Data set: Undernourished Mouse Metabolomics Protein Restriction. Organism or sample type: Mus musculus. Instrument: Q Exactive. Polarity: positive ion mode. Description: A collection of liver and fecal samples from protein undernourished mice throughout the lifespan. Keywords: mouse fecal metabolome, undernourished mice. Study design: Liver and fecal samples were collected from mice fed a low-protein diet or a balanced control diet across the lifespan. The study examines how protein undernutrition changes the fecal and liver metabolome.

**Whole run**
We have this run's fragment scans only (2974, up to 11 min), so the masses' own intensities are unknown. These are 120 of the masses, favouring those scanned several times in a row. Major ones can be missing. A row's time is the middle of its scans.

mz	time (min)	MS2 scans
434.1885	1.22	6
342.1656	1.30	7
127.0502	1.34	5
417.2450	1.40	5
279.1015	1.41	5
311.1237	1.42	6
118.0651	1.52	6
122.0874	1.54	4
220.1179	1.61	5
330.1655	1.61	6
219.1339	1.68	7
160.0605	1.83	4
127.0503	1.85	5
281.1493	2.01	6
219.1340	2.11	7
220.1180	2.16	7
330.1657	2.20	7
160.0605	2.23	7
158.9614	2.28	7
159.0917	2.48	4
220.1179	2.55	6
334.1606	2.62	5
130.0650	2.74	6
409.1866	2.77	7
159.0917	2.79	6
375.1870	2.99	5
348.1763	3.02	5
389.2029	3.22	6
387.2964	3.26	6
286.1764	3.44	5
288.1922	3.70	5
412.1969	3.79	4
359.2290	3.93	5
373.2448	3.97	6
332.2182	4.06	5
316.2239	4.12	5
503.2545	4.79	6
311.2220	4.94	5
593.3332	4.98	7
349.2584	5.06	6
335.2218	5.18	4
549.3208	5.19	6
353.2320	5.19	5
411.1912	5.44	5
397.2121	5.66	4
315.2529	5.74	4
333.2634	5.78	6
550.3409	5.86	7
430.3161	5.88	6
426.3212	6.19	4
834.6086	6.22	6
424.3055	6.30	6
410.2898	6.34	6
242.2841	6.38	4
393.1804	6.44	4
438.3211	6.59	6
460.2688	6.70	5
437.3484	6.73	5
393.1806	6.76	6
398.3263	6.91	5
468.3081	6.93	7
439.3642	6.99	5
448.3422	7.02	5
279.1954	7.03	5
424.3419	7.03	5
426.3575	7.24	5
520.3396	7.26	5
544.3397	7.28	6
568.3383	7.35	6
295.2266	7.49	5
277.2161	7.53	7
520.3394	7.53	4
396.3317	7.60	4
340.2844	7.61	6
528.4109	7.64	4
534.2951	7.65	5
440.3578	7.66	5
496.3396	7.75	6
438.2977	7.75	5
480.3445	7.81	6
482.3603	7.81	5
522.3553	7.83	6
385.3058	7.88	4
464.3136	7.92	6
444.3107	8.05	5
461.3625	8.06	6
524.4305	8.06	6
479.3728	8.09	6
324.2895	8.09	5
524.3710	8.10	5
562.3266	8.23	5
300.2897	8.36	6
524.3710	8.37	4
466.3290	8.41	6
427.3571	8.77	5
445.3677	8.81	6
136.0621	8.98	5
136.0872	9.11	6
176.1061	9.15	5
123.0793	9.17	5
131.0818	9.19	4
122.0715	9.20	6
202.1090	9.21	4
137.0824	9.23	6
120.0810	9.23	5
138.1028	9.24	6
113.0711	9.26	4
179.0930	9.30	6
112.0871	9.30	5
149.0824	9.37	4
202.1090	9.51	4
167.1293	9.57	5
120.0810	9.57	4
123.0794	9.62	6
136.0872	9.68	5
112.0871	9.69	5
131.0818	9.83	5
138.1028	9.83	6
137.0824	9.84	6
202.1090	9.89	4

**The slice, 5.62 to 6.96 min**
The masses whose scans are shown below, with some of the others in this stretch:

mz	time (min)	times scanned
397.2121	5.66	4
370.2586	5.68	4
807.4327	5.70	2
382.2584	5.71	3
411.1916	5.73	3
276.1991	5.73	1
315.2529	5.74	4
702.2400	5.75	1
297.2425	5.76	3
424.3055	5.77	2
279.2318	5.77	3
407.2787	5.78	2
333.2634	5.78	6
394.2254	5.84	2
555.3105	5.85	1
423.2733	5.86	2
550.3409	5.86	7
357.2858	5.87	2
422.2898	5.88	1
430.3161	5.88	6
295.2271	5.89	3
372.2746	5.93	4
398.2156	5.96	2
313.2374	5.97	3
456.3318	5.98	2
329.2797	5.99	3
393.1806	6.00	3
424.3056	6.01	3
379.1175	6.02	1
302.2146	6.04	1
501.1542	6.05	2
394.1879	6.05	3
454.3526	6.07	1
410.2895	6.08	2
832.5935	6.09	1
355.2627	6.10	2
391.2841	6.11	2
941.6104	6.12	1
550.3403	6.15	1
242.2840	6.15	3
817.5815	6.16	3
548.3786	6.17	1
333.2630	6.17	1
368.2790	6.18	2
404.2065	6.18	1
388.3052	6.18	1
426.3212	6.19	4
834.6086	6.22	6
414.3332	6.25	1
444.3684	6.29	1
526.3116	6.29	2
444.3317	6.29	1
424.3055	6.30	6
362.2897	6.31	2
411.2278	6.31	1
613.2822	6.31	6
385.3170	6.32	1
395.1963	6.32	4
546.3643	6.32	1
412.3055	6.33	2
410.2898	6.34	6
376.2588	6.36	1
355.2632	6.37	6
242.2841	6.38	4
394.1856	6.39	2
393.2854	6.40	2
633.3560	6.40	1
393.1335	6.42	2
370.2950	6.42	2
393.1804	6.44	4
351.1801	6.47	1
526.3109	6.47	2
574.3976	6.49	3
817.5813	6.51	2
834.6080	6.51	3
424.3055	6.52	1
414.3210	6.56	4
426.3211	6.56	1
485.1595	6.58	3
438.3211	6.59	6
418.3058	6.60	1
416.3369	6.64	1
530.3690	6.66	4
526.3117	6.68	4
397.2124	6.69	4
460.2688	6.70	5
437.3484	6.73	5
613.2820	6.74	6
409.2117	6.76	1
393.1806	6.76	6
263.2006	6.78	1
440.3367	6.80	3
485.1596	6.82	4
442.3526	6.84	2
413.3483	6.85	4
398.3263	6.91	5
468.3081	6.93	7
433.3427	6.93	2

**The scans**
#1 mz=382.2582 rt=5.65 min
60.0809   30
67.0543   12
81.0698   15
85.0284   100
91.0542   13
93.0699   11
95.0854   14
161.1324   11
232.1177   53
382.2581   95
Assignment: Fragments are those of a acylcarnitine. Mass fits CAR 14:3;O, C21H35NO5, as [M+H]+. The places of the oxygens and of any double bond are not determined.
Annotated peaks:
m/z 382.2581 C21H36NO5+ (precursor)
m/z 232.1177 C10H18NO5+ (loss of C11H18)
m/z 161.1324 C12H17+
m/z 95.0854 C7H11+
m/z 93.0699 C7H9+
m/z 91.0542 C7H7+
m/z 85.0284 C4H5O2+
m/z 81.0698 C6H9+
m/z 67.0543 C5H7+
m/z 60.0809 C3H10N+

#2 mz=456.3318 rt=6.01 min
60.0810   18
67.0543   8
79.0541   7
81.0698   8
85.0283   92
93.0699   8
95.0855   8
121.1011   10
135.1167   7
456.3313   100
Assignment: Fragments are those of a acylcarnitine. Mass fits CAR 18:2;O2, C25H45NO6, as [M+H]+. The places of the oxygens and of any double bond are not determined.
Annotated peaks:
m/z 456.3313 C25H46NO6+ (precursor)
m/z 135.1167 C10H15+
m/z 121.1011 C9H13+
m/z 95.0855 C7H11+
m/z 93.0699 C7H9+
m/z 85.0283 C4H5O2+
m/z 81.0698 C6H9+
m/z 79.0541 C6H7+
m/z 67.0543 C5H7+
m/z 60.0810 C3H10N+

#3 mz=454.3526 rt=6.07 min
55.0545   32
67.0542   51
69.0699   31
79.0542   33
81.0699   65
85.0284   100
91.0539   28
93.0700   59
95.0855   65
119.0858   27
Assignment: acylcarnitine; CAR 19:2;O; C26H47NO5; [M+H]+.
Annotated peaks:
m/z 119.0858 C9H11+
m/z 95.0855 C7H11+
m/z 93.0700 C7H9+
m/z 91.0539 C7H7+
m/z 85.0284 C4H5O2+
m/z 81.0699 C6H9+
m/z 79.0542 C6H7+
m/z 69.0699 C5H9+
m/z 67.0542 C5H7+
m/z 55.0545 C4H7+

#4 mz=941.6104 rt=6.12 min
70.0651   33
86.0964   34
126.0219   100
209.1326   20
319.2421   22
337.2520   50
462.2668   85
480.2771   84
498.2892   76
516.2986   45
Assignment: Low-mass fragments fit 86.0964 C5H12N+, 70.0651 C4H8N+.

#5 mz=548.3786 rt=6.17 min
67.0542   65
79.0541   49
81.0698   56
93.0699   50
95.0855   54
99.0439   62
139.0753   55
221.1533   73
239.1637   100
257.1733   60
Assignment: Tentative formulas, best first: C28H54NO9+ 0.67. Under C28H54NO9+: fragment formulas: 239.1637 C14H23O3+, 221.1533 C14H21O2+, 139.0753 C8H11O2+, 99.0439 C5H7O2+, 95.0855 C7H11+, 93.0699 C7H9+, 81.0698 C6H9+, 79.0541 C6H7+, 67.0542 C5H7+.

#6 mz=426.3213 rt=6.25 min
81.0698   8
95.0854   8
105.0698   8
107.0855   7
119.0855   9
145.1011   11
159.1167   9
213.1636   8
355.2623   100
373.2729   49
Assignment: Putatively cholic acid (C24H40O5, [M+NH4]+): CC(CCC(=O)O)C1CCC2C3C(O)CC4CC(O)CCC4(C)C3CC(O)C12C. (Lipids and lipid-like molecules > Steroids and steroid derivatives).
Annotated peaks:
m/z 373.2729 C24H37O3+ (loss of 2 H2O + NH3)
m/z 355.2623 C24H35O2+
m/z 213.1636 C16H21+
m/z 159.1167 C12H15+
m/z 145.1011 C11H13+
m/z 119.0855 C9H11+
m/z 107.0855 C8H11+
m/z 105.0698 C8H9+
m/z 95.0854 C7H11+
m/z 81.0698 C6H9+

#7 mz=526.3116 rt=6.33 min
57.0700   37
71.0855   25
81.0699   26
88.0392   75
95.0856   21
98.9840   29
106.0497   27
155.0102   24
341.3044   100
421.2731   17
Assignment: A weak lead: LPS 18:0, C24H48NO9P, [M+H]+.
Annotated peaks:
m/z 341.3044 C21H41O3+ (loss of C3H8NO6P)
m/z 155.0102 C3H8O5P+
m/z 106.0497 C3H8NO3+
m/z 98.9840 H4O4P+
m/z 95.0856 C7H11+
m/z 88.0392 C3H6NO2+
m/z 81.0699 C6H9+
m/z 71.0855 C5H11+
m/z 57.0700 C4H9+

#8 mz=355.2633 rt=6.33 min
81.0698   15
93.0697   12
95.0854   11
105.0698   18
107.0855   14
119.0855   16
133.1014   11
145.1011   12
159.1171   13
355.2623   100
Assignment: Low-mass fragments fit 159.1171 C12H15+, 145.1011 C11H13+, 133.1014 C10H13+, 119.0855 C9H11+, 107.0855 C8H11+, 105.0698 C8H9+, 95.0854 C7H11+, 93.0697 C7H9+, 81.0698 C6H9+.

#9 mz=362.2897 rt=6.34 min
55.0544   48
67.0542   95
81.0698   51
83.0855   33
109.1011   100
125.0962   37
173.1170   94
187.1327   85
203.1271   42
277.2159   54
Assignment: Likely formula C19H36O5 ([M+NH4]+, ion C19H40NO5+). Likely class: Fatty Acyls.
Annotated peaks:
m/z 277.2159 C18H29O2+
m/z 203.1271 C10H19O4+ (loss of C9H21NO)
m/z 187.1327 C10H19O3+ (loss of C9H21NO2)
m/z 173.1170 C9H17O3+ (loss of C10H23NO2)
m/z 125.0962 C8H13O+
m/z 109.1011 C8H13+
m/z 83.0855 C6H11+
m/z 81.0698 C6H9+
m/z 67.0542 C5H7+
m/z 55.0544 C4H7+

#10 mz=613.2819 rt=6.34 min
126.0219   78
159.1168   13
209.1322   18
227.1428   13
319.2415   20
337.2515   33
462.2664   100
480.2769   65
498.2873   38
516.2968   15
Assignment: The ion is C26H49N2O10S2+. Likely class: Steroids and steroid derivatives.
Annotated peaks:
m/z 516.2968 C26H46NO7S+ (loss of H3NO3S)
m/z 227.1428 C16H19O+
m/z 159.1168 C12H15+
m/z 126.0219 C2H8NO3S+

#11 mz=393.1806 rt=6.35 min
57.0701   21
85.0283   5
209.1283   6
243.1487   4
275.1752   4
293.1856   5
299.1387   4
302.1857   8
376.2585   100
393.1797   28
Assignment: Tentative composition C23H25N2O4+. This scan alone may not settle the call. Some main peaks are unassigned, so the spectrum may be mixed.

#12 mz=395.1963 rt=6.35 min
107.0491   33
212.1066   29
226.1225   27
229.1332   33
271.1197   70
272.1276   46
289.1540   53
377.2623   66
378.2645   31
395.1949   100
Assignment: Tentative composition C23H27N2O4+.
Annotated peaks:
m/z 395.1949 C23H27N2O4+ (precursor)
m/z 289.1540 C16H21N2O3+ (loss of C7H6O)
m/z 272.1276 C16H18NO3+ (loss of C7H9NO)
m/z 271.1197 C16H17NO3+•
m/z 229.1332 C14H17N2O+ (loss of C9H10O3)
m/z 226.1225 C15H16NO+ (loss of C8H11NO3)
m/z 212.1066 C14H14NO+ (loss of C9H13NO3)
m/z 107.0491 C7H7O+

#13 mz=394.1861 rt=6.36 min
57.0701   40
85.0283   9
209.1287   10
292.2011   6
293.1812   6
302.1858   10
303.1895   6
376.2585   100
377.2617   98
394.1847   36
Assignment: Low-mass fragments fit 85.0283 C4H5O2+, 57.0701 C4H9+.

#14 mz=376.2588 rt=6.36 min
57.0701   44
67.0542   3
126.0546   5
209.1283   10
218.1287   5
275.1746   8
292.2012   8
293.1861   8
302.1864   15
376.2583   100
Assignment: [M+H]+ of C21H33N3O3, probably CC(C)(C)C(=O)Nc1cc(NC(=O)C(C)(C)C)cc(NC(=O)C(C)(C)C)c1. Likely class: Benzene and substituted derivatives.
Annotated peaks:
m/z 376.2583 C21H34N3O3+ (precursor)
m/z 302.1864 C17H24N3O2+ (loss of C4H10O)
m/z 293.1861 C16H25N2O3+ (loss of C5H9N)
m/z 292.2012 C16H26N3O2+ (loss of C5H8O)
m/z 275.1746 C16H23N2O2+ (loss of C5H11NO)
m/z 218.1287 C12H16N3O+ (loss of C9H18O2)
m/z 209.1283 C11H17N2O2+ (loss of C10H17NO)
m/z 126.0546 C6H8NO2+
m/z 67.0542 C5H7+
m/z 57.0701 C4H9+
Chance of each structure for C21H33N3O3 [M+H]+:
CC(C)(C)C(=O)Nc1cc(NC(=O)C(C)(C)C)cc(NC(=O)C(C)(C)C)c1 73%
other 27%

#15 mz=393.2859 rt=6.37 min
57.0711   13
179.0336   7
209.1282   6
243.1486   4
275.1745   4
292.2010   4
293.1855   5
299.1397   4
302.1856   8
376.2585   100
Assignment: Appears at about the same time as scan 14, and together they fit one molecule, C21H33N3O3, as [M+H]+ there and [M+NH4]+ here. Tentatively CC(C)(C)C(=O)Nc1cc(NC(=O)C(C)(C)C)cc(NC(=O)C(C)(C)C)c1 (C21H33N3O3, [M+NH4]+). Likely class: Benzene and substituted derivatives. This scan alone may not settle the call.
Annotated peaks:
m/z 376.2585 C21H34N3O3+ (loss of NH3)
m/z 293.1855 C16H25N2O3+ (loss of C5H12N2)
m/z 292.2010 C16H26N3O2+ (loss of C5H11NO)
m/z 209.1282 C11H17N2O2+ (loss of C10H20N2O)
Chance of each structure for C21H33N3O3 [M+NH4]+:
CC(C)(C)C(=O)Nc1cc(NC(=O)C(C)(C)C)cc(NC(=O)C(C)(C)C)c1 55%
other 45%

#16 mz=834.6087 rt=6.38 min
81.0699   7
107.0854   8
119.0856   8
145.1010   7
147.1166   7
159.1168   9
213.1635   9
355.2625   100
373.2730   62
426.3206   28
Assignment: Comes out with scan 6, and the two masses fit one molecule, C24H40O5, as [M+NH4]+ there and [2M+NH4]+ here. Tentatively cholic acid, CC(CCC(=O)O)C1CCC2C3C(O)CC4CC(O)CCC4(C)C3CC(O)C12C (C24H40O5, [2M+NH4]+). Likely class: Steroids and steroid derivatives. This ion alone may not settle the call.
Annotated peaks:
m/z 426.3206 C24H44NO5+
m/z 373.2730 C24H37O3+
m/z 355.2625 C24H35O2+
m/z 213.1635 C16H21+
m/z 159.1168 C12H15+
m/z 147.1166 C11H15+
m/z 145.1010 C11H13+
m/z 119.0856 C9H11+
m/z 107.0854 C8H11+
m/z 81.0699 C6H9+

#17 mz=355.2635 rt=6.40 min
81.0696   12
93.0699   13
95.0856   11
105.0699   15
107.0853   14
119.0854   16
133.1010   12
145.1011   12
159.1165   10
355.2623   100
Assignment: Low-mass fragments fit 159.1165 C12H15+, 145.1011 C11H13+, 133.1010 C10H13+, 119.0854 C9H11+, 107.0853 C8H11+, 105.0699 C8H9+, 95.0856 C7H11+, 93.0699 C7H9+, 81.0696 C6H9+.

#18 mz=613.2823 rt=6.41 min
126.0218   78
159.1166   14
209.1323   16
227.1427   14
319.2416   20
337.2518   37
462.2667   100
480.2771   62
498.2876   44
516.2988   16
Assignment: The ion is C26H49N2O10S2+. Likely class: Steroids and steroid derivatives.
Annotated peaks:
m/z 516.2988 C26H46NO7S+ (loss of H3NO3S)
m/z 227.1427 C16H19O+
m/z 159.1166 C12H15+
m/z 126.0218 C2H8NO3S+

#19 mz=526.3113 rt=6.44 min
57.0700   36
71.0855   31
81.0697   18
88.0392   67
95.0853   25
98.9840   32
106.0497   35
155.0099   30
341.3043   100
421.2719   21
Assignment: A weak lead: LPS 18:0, C24H48NO9P, [M+H]+.
Annotated peaks:
m/z 421.2719 C21H42O6P+ (loss of C3H7NO3)
m/z 341.3043 C21H41O3+ (loss of C3H8NO6P)
m/z 155.0099 C3H8O5P+
m/z 106.0497 C3H8NO3+
m/z 98.9840 H4O4P+
m/z 95.0853 C7H11+
m/z 88.0392 C3H6NO2+
m/z 81.0697 C6H9+
m/z 71.0855 C5H11+
m/z 57.0700 C4H9+

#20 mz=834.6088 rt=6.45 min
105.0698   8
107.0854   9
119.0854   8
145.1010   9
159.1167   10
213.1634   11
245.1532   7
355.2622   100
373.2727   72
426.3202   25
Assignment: Tentatively cholic acid, CC(CCC(=O)O)C1CCC2C3C(O)CC4CC(O)CCC4(C)C3CC(O)C12C (C24H40O5, [2M+NH4]+). Likely class: Steroids and steroid derivatives. This ion alone may not settle the call.
Annotated peaks:
m/z 426.3202 C24H44NO5+
m/z 373.2727 C24H37O3+
m/z 355.2622 C24H35O2+
m/z 245.1532 C16H21O2+
m/z 213.1634 C16H21+
m/z 159.1167 C12H15+
m/z 145.1010 C11H13+
m/z 119.0854 C9H11+
m/z 107.0854 C8H11+
m/z 105.0698 C8H9+

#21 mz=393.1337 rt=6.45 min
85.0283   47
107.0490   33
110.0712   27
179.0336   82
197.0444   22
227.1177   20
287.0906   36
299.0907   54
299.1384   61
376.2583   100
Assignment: The ion is C23H21O6+. Likely class: Diarylheptanoids. This scan alone may not settle the call.
Annotated peaks:
m/z 299.0907 C17H15O5+ (loss of C6H6O)
m/z 287.0906 C16H15O5+ (loss of C7H6O)
m/z 197.0444 C9H9O5+ (loss of C14H12O)
m/z 179.0336 C9H7O4+
m/z 107.0490 C7H7O+
m/z 85.0283 C4H5O2+

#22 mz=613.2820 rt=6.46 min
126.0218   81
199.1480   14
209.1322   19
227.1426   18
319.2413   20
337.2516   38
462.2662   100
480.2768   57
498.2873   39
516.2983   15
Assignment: The ion is C26H49N2O10S2+. Likely class: Steroids and steroid derivatives.
Annotated peaks:
m/z 516.2983 C26H46NO7S+ (loss of H3NO3S)
m/z 227.1426 C16H19O+
m/z 199.1480 C15H19+
m/z 126.0218 C2H8NO3S+

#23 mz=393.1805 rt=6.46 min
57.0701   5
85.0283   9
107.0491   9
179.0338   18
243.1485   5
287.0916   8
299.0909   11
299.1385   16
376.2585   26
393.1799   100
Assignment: Reads as calcium adduct ion (CaC17H29N4O4+).

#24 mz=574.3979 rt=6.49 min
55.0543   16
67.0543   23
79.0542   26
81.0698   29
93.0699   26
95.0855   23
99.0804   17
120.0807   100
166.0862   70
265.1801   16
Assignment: Low-mass fragments fit 120.0807 C8H10N+, 99.0804 C6H11O+, 95.0855 C7H11+, 93.0699 C7H9+, 81.0698 C6H9+, 79.0542 C6H7+, 67.0543 C5H7+, 55.0543 C4H7+.

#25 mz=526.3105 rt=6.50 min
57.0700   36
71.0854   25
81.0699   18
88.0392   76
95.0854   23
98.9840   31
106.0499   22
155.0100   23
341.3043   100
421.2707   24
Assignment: A weak lead: LPS 18:0, C24H48NO9P, [M+H]+.
Annotated peaks:
m/z 421.2707 C21H42O6P+ (loss of C3H7NO3)
m/z 341.3043 C21H41O3+ (loss of C3H8NO6P)
m/z 155.0100 C3H8O5P+
m/z 106.0499 C3H8NO3+
m/z 98.9840 H4O4P+
m/z 95.0854 C7H11+
m/z 88.0392 C3H6NO2+
m/z 81.0699 C6H9+
m/z 71.0854 C5H11+
m/z 57.0700 C4H9+

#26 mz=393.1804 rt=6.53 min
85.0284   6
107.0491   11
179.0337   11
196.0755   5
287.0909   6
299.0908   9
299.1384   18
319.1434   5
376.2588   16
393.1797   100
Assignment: Reads as calcium adduct ion (CaC17H29N4O4+).

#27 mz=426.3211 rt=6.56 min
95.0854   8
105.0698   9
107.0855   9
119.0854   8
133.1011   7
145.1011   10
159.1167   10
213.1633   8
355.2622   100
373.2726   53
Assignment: Appears at about the same time as scan 20, and the two masses fit one molecule, C24H40O5, as [2M+NH4]+ there and [M+NH4]+ here. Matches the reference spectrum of cholic acid. Formula C24H40O5, ion [M+NH4]+, structure CC(CCC(=O)O)C1CCC2C3C(O)CC4CC(O)CCC4(C)C3CC(O)C12C. Class: Lipids and lipid-like molecules / Steroids and steroid derivatives.
Annotated peaks:
m/z 373.2726 C24H37O3+ (loss of 2 H2O + NH3)
m/z 355.2622 C24H35O2+
m/z 213.1633 C16H21+
m/z 159.1167 C12H15+
m/z 145.1011 C11H13+
m/z 133.1011 C10H13+
m/z 119.0854 C9H11+
m/z 107.0855 C8H11+
m/z 105.0698 C8H9+
m/z 95.0854 C7H11+

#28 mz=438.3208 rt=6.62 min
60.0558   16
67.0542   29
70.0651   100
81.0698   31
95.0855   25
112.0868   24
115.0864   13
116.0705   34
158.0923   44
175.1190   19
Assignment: Tentative composition C25H44NO5+.
Annotated peaks:
m/z 116.0705 C5H10NO2+
m/z 95.0855 C7H11+
m/z 81.0698 C6H9+
m/z 70.0651 C4H8N+
m/z 67.0542 C5H7+

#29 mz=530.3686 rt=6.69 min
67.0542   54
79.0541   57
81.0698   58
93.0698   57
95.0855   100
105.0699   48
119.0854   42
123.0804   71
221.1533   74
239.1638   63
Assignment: Tentative composition C28H52NO8+. The call may need more than this one scan.
Annotated peaks:
m/z 239.1638 C14H23O3+
m/z 221.1533 C14H21O2+
m/z 123.0804 C8H11O+
m/z 119.0854 C9H11+
m/z 105.0699 C8H9+
m/z 95.0855 C7H11+
m/z 93.0698 C7H9+
m/z 81.0698 C6H9+
m/z 79.0541 C6H7+
m/z 67.0542 C5H7+

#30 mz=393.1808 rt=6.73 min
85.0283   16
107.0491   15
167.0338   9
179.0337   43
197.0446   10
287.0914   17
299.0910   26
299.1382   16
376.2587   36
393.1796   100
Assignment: Tentative composition C23H25N2O4+. This scan alone may not settle the call.
Annotated peaks:
m/z 393.1796 C23H25N2O4+ (precursor)
m/z 299.1382 C17H19N2O3+ (loss of C6H6O)
m/z 179.0337 C9H7O4+
m/z 167.0338 C8H7O4+
m/z 107.0491 C7H7O+
m/z 85.0283 C4H5O2+
Chance of each structure for C23H24N2O4 [M+H]+:
O=[N+]([O-])c1ccc(O)c(C=Nc2ccc(C34CC5CC(CC(O)(C5)C3)C4)cc2)c1 15%
other 85%

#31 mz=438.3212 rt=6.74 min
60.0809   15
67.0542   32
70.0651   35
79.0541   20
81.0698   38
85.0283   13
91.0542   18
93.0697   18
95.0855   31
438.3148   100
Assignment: Tentative formulas, best first: C25H44NO5+ 0.90. Under C25H44NO5+: fragment formulas: 95.0855 C7H11+, 93.0697 C7H9+, 91.0542 C7H7+, 85.0283 C4H5O2+, 81.0698 C6H9+, 79.0541 C6H7+, 67.0542 C5H7+.

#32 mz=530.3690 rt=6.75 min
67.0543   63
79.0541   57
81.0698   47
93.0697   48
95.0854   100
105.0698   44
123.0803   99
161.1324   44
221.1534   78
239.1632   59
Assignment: Tentative composition C28H52NO8+. The call may need more than this one scan.
Annotated peaks:
m/z 239.1632 C14H23O3+
m/z 221.1534 C14H21O2+
m/z 161.1324 C12H17+
m/z 123.0803 C8H11O+
m/z 105.0698 C8H9+
m/z 95.0854 C7H11+
m/z 93.0697 C7H9+
m/z 81.0698 C6H9+
m/z 79.0541 C6H7+
m/z 67.0543 C5H7+

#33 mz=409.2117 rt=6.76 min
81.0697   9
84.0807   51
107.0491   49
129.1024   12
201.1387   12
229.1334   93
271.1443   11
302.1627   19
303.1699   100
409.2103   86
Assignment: Tentative composition C24H29N2O4+.
Annotated peaks:
m/z 409.2103 C24H29N2O4+ (precursor)
m/z 303.1699 C17H23N2O3+ (loss of C7H6O)
m/z 302.1627 C17H22N2O3+•
m/z 271.1443 C16H19N2O2+ (loss of C8H10O2)
m/z 229.1334 C14H17N2O+ (loss of C10H12O3)
m/z 201.1387 C13H17N2+
m/z 129.1024 C6H13N2O+
m/z 107.0491 C7H7O+
m/z 84.0807 C5H10N+
m/z 81.0697 C6H9+

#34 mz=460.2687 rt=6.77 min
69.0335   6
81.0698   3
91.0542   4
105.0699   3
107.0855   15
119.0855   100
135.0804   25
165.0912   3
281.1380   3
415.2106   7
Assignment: Tentative composition C26H38NO6+. This scan alone may not settle the call.
Annotated peaks:
m/z 415.2106 C24H31O6+ (loss of C2H7N)
m/z 135.0804 C9H11O+
m/z 119.0855 C9H11+
m/z 107.0855 C8H11+
m/z 91.0542 C7H7+
m/z 69.0335 C4H5O+

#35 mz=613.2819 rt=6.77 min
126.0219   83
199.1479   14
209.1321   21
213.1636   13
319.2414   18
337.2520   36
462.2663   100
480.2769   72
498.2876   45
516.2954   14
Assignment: The ion is C26H49N2O10S2+. Likely class: Steroids and steroid derivatives.
Annotated peaks:
m/z 213.1636 C16H21+
m/z 199.1479 C15H19+
m/z 126.0219 C2H8NO3S+

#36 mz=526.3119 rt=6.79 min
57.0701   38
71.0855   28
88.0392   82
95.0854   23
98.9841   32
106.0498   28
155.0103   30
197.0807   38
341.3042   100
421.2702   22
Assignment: A weak lead: LPS 18:0, C24H48NO9P, [M+H]+.
Annotated peaks:
m/z 421.2702 C21H42O6P+ (loss of C3H7NO3)
m/z 341.3042 C21H41O3+ (loss of C3H8NO6P)
m/z 197.0807 C10H13O4+
m/z 155.0103 C3H8O5P+
m/z 106.0498 C3H8NO3+
m/z 98.9841 H4O4P+
m/z 95.0854 C7H11+
m/z 88.0392 C3H6NO2+
m/z 71.0855 C5H11+
m/z 57.0701 C4H9+

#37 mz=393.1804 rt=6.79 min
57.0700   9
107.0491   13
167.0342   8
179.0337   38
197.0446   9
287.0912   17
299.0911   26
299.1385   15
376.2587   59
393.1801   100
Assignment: Tentative composition C23H25N2O4+. This scan alone may not settle the call.

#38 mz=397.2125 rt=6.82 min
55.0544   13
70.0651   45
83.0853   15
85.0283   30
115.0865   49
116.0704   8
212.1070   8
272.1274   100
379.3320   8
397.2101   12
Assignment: Tentative composition C23H29N2O4+.
Annotated peaks:
m/z 397.2101 C23H29N2O4+ (precursor)
m/z 272.1274 C16H18NO3+ (loss of C7H11NO)
m/z 212.1070 C14H14NO+ (loss of C9H15NO3)
m/z 116.0704 C5H10NO2+
m/z 115.0865 C5H11N2O+
m/z 85.0283 C4H5O2+
m/z 83.0853 C6H11+
m/z 70.0651 C4H8N+
m/z 55.0544 C4H7+

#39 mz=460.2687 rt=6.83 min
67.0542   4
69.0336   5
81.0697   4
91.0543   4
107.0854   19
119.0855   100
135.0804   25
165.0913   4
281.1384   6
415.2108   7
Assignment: Tentative composition C26H38NO6+. This scan alone may not settle the call.
Annotated peaks:
m/z 415.2108 C24H31O6+ (loss of C2H7N)
m/z 281.1384 C15H21O5+ (loss of C11H17NO)
m/z 165.0913 C10H13O2+
m/z 135.0804 C9H11O+
m/z 119.0855 C9H11+
m/z 107.0854 C8H11+
m/z 91.0543 C7H7+
m/z 69.0336 C4H5O+

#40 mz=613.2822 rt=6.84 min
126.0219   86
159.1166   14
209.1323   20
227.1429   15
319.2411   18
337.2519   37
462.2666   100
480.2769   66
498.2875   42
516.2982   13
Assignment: The ion is C26H49N2O10S2+. Likely class: Steroids and steroid derivatives.
Annotated peaks:
m/z 516.2982 C26H46NO7S+ (loss of H3NO3S)
m/z 227.1429 C16H19O+
m/z 159.1166 C12H15+
m/z 126.0219 C2H8NO3S+

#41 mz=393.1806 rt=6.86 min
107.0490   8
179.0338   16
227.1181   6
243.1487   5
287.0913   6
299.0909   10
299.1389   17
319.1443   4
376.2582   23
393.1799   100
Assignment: Reads as calcium adduct ion (CaC17H29N4O4+).

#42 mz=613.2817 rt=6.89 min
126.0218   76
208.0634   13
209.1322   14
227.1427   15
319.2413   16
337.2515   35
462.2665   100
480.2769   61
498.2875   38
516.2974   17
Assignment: The ion is C26H49N2O10S2+. Likely class: Steroids and steroid derivatives.
Annotated peaks:
m/z 516.2974 C26H46NO7S+ (loss of H3NO3S)
m/z 227.1427 C16H19O+
m/z 208.0634 C7H14NO4S+
m/z 126.0218 C2H8NO3S+

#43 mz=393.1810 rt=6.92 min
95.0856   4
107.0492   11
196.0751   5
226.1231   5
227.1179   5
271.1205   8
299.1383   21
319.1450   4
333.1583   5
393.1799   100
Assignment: Tentative formulas, best first: C23H25N2O4+ 0.88. If right, neutral C23H24N2O4, [M+H]+. Under C23H25N2O4+: fragments: 333.1583 C21H21N2O2+, 319.1450 C20H19N2O2+, 299.1383 C17H19N2O3+, 227.1179 C14H15N2O+, 226.1231 C15H16NO+, 196.0751 C13H10NO+, 107.0492 C7H7O+, 95.0856 C7H11+.

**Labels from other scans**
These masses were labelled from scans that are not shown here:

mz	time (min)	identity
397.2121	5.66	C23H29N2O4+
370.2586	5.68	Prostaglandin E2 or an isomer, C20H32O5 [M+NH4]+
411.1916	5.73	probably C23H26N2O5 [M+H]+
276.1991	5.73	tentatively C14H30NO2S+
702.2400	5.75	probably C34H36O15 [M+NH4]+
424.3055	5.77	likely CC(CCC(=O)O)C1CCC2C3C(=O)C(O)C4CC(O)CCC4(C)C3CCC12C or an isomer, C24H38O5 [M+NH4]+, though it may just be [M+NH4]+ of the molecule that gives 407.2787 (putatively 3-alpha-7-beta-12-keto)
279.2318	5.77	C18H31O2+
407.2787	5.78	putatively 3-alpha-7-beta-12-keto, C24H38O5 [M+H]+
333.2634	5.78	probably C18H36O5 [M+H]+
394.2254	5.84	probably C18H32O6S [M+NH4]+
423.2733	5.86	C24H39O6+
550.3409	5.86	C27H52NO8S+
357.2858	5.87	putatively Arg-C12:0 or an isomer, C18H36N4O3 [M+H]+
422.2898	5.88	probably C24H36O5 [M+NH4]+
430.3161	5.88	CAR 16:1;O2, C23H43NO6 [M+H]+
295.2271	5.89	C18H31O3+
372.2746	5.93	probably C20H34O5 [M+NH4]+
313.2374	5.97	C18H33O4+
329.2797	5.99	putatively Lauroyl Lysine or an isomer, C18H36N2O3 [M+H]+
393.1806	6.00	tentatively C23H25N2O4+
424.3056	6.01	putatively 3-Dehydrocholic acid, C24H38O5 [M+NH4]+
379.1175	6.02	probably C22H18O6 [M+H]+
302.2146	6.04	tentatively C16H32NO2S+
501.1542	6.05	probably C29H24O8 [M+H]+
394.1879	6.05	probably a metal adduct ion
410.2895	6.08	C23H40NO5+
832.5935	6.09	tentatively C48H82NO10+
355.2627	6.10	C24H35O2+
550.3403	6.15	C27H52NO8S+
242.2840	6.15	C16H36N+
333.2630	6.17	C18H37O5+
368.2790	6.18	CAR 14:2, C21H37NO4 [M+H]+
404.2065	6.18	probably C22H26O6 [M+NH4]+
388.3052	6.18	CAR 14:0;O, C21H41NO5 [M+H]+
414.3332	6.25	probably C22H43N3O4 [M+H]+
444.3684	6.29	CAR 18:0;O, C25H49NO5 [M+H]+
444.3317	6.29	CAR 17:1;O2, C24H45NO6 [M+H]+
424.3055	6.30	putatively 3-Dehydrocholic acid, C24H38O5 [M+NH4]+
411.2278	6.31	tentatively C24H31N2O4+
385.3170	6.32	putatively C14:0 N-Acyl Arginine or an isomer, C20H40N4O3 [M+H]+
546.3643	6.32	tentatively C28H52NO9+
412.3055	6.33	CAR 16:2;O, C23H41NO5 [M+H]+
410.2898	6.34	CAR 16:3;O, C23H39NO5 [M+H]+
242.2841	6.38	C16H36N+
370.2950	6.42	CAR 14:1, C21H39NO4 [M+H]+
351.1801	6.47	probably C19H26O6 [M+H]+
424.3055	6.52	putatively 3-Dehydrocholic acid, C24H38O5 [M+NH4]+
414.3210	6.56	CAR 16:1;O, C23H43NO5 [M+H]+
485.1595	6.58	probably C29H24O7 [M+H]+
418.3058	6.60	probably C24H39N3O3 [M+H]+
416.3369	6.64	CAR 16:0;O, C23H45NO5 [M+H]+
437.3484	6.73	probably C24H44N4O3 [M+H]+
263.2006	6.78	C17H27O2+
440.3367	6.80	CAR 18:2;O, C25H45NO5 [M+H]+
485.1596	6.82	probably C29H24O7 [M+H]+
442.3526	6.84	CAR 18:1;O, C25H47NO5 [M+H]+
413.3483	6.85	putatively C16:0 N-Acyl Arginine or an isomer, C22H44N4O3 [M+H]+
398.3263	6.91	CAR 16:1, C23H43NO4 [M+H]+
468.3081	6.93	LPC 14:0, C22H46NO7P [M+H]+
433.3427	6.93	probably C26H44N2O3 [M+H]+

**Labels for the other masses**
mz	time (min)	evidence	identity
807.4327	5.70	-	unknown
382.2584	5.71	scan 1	CAR 14:3;O, C21H35NO5 [M+H]+
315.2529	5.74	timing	probably [M+H-H2O]+ of the molecule that gives 333.2634 (C18H36O5)
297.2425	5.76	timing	probably [M+H-2H2O]+ of the molecule that gives 333.2634 (C18H36O5)
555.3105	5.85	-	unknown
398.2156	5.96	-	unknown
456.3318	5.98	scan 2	CAR 18:2;O2, C25H45NO6 [M+H]+
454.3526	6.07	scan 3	CAR 19:2;O, C26H47NO5 [M+H]+
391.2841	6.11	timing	probably [M+H-H2O]+ of the molecule that gives 426.3212 (putatively cholic acid)
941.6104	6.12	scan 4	unknown
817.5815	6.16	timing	probably [2M+H]+ of the molecule that gives 426.3212 (putatively cholic acid)
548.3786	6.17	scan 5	unknown
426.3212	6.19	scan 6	putatively cholic acid, C24H40O5 [M+NH4]+
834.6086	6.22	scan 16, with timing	probably [2M+NH4]+ of the molecule that gives 426.3212 (putatively cholic acid)
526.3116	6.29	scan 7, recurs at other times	tentatively LPS 18:0, C24H48NO9P [M+H]+ (perhaps background, or a peak's tail)
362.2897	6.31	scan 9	probably C19H36O5 [M+NH4]+
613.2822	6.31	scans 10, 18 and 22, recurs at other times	C26H49N2O10S2+ (perhaps background, or a peak's tail)
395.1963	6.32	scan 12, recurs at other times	tentatively C23H27N2O4+ (perhaps background, or a peak's tail)
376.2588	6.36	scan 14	likely CC(C)(C)C(=O)Nc1cc(NC(=O)C(C)(C)C)cc(NC(=O)C(C)(C)C)c1, C21H33N3O3 [M+H]+, usually a lab contaminant
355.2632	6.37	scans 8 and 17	unknown
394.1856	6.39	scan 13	unknown
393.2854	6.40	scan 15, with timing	probably [M+NH4]+ of the molecule that gives 376.2588 (C21H33N3O3), usually a lab contaminant
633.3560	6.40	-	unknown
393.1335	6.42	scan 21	probably C23H21O6+
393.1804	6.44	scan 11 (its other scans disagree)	tentatively C23H25N2O4+ (the spectrum may be mixed)
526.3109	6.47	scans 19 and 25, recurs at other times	tentatively LPS 18:0, C24H48NO9P [M+H]+ (perhaps background, or a peak's tail)
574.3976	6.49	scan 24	unknown
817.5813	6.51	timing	probably [2M+H]+ of the molecule that gives 426.3211 (putatively cholic acid)
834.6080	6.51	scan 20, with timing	probably [2M+NH4]+ of the molecule that gives 426.3211 (putatively cholic acid)
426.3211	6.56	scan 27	putatively cholic acid, C24H40O5 [M+NH4]+
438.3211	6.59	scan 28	tentatively C25H44NO5+
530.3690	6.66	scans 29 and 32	tentatively C28H52NO8+
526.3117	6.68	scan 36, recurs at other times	tentatively LPS 18:0, C24H48NO9P [M+H]+ (perhaps background, or a peak's tail)
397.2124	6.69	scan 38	tentatively C23H29N2O4+
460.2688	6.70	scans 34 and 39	tentatively C26H38NO6+
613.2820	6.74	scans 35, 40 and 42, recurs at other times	C26H49N2O10S2+ (perhaps background, or a peak's tail)
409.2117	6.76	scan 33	tentatively C24H29N2O4+
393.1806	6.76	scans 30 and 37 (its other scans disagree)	tentatively C23H25N2O4+

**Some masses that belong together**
- At 5.78 min, 3 masses probably come from one molecule, C18H36O5: 333.2634 [M+H]+, 315.2529 [M+H-H2O]+ and 297.2425 [M+H-2H2O]+.
- At 6.19 min, 4 masses probably come from one molecule, putatively cholic acid (C24H40O5): 426.3212 [M+NH4]+, 391.2841 [M+H-H2O]+, 817.5815 [2M+H]+ and 834.6086 [2M+NH4]+.
- At 6.36 min, 2 masses probably come from one molecule, likely CC(C)(C)C(=O)Nc1cc(NC(=O)C(C)(C)C)cc(NC(=O)C(C)(C)C)c1 (C21H33N3O3), usually a lab contaminant: 376.2588 [M+H]+ and 393.2854 [M+NH4]+.
- At 6.56 min, 3 masses probably come from one molecule, putatively cholic acid (C24H40O5): 426.3211 [M+NH4]+, 817.5813 [2M+H]+ and 834.6080 [2M+NH4]+.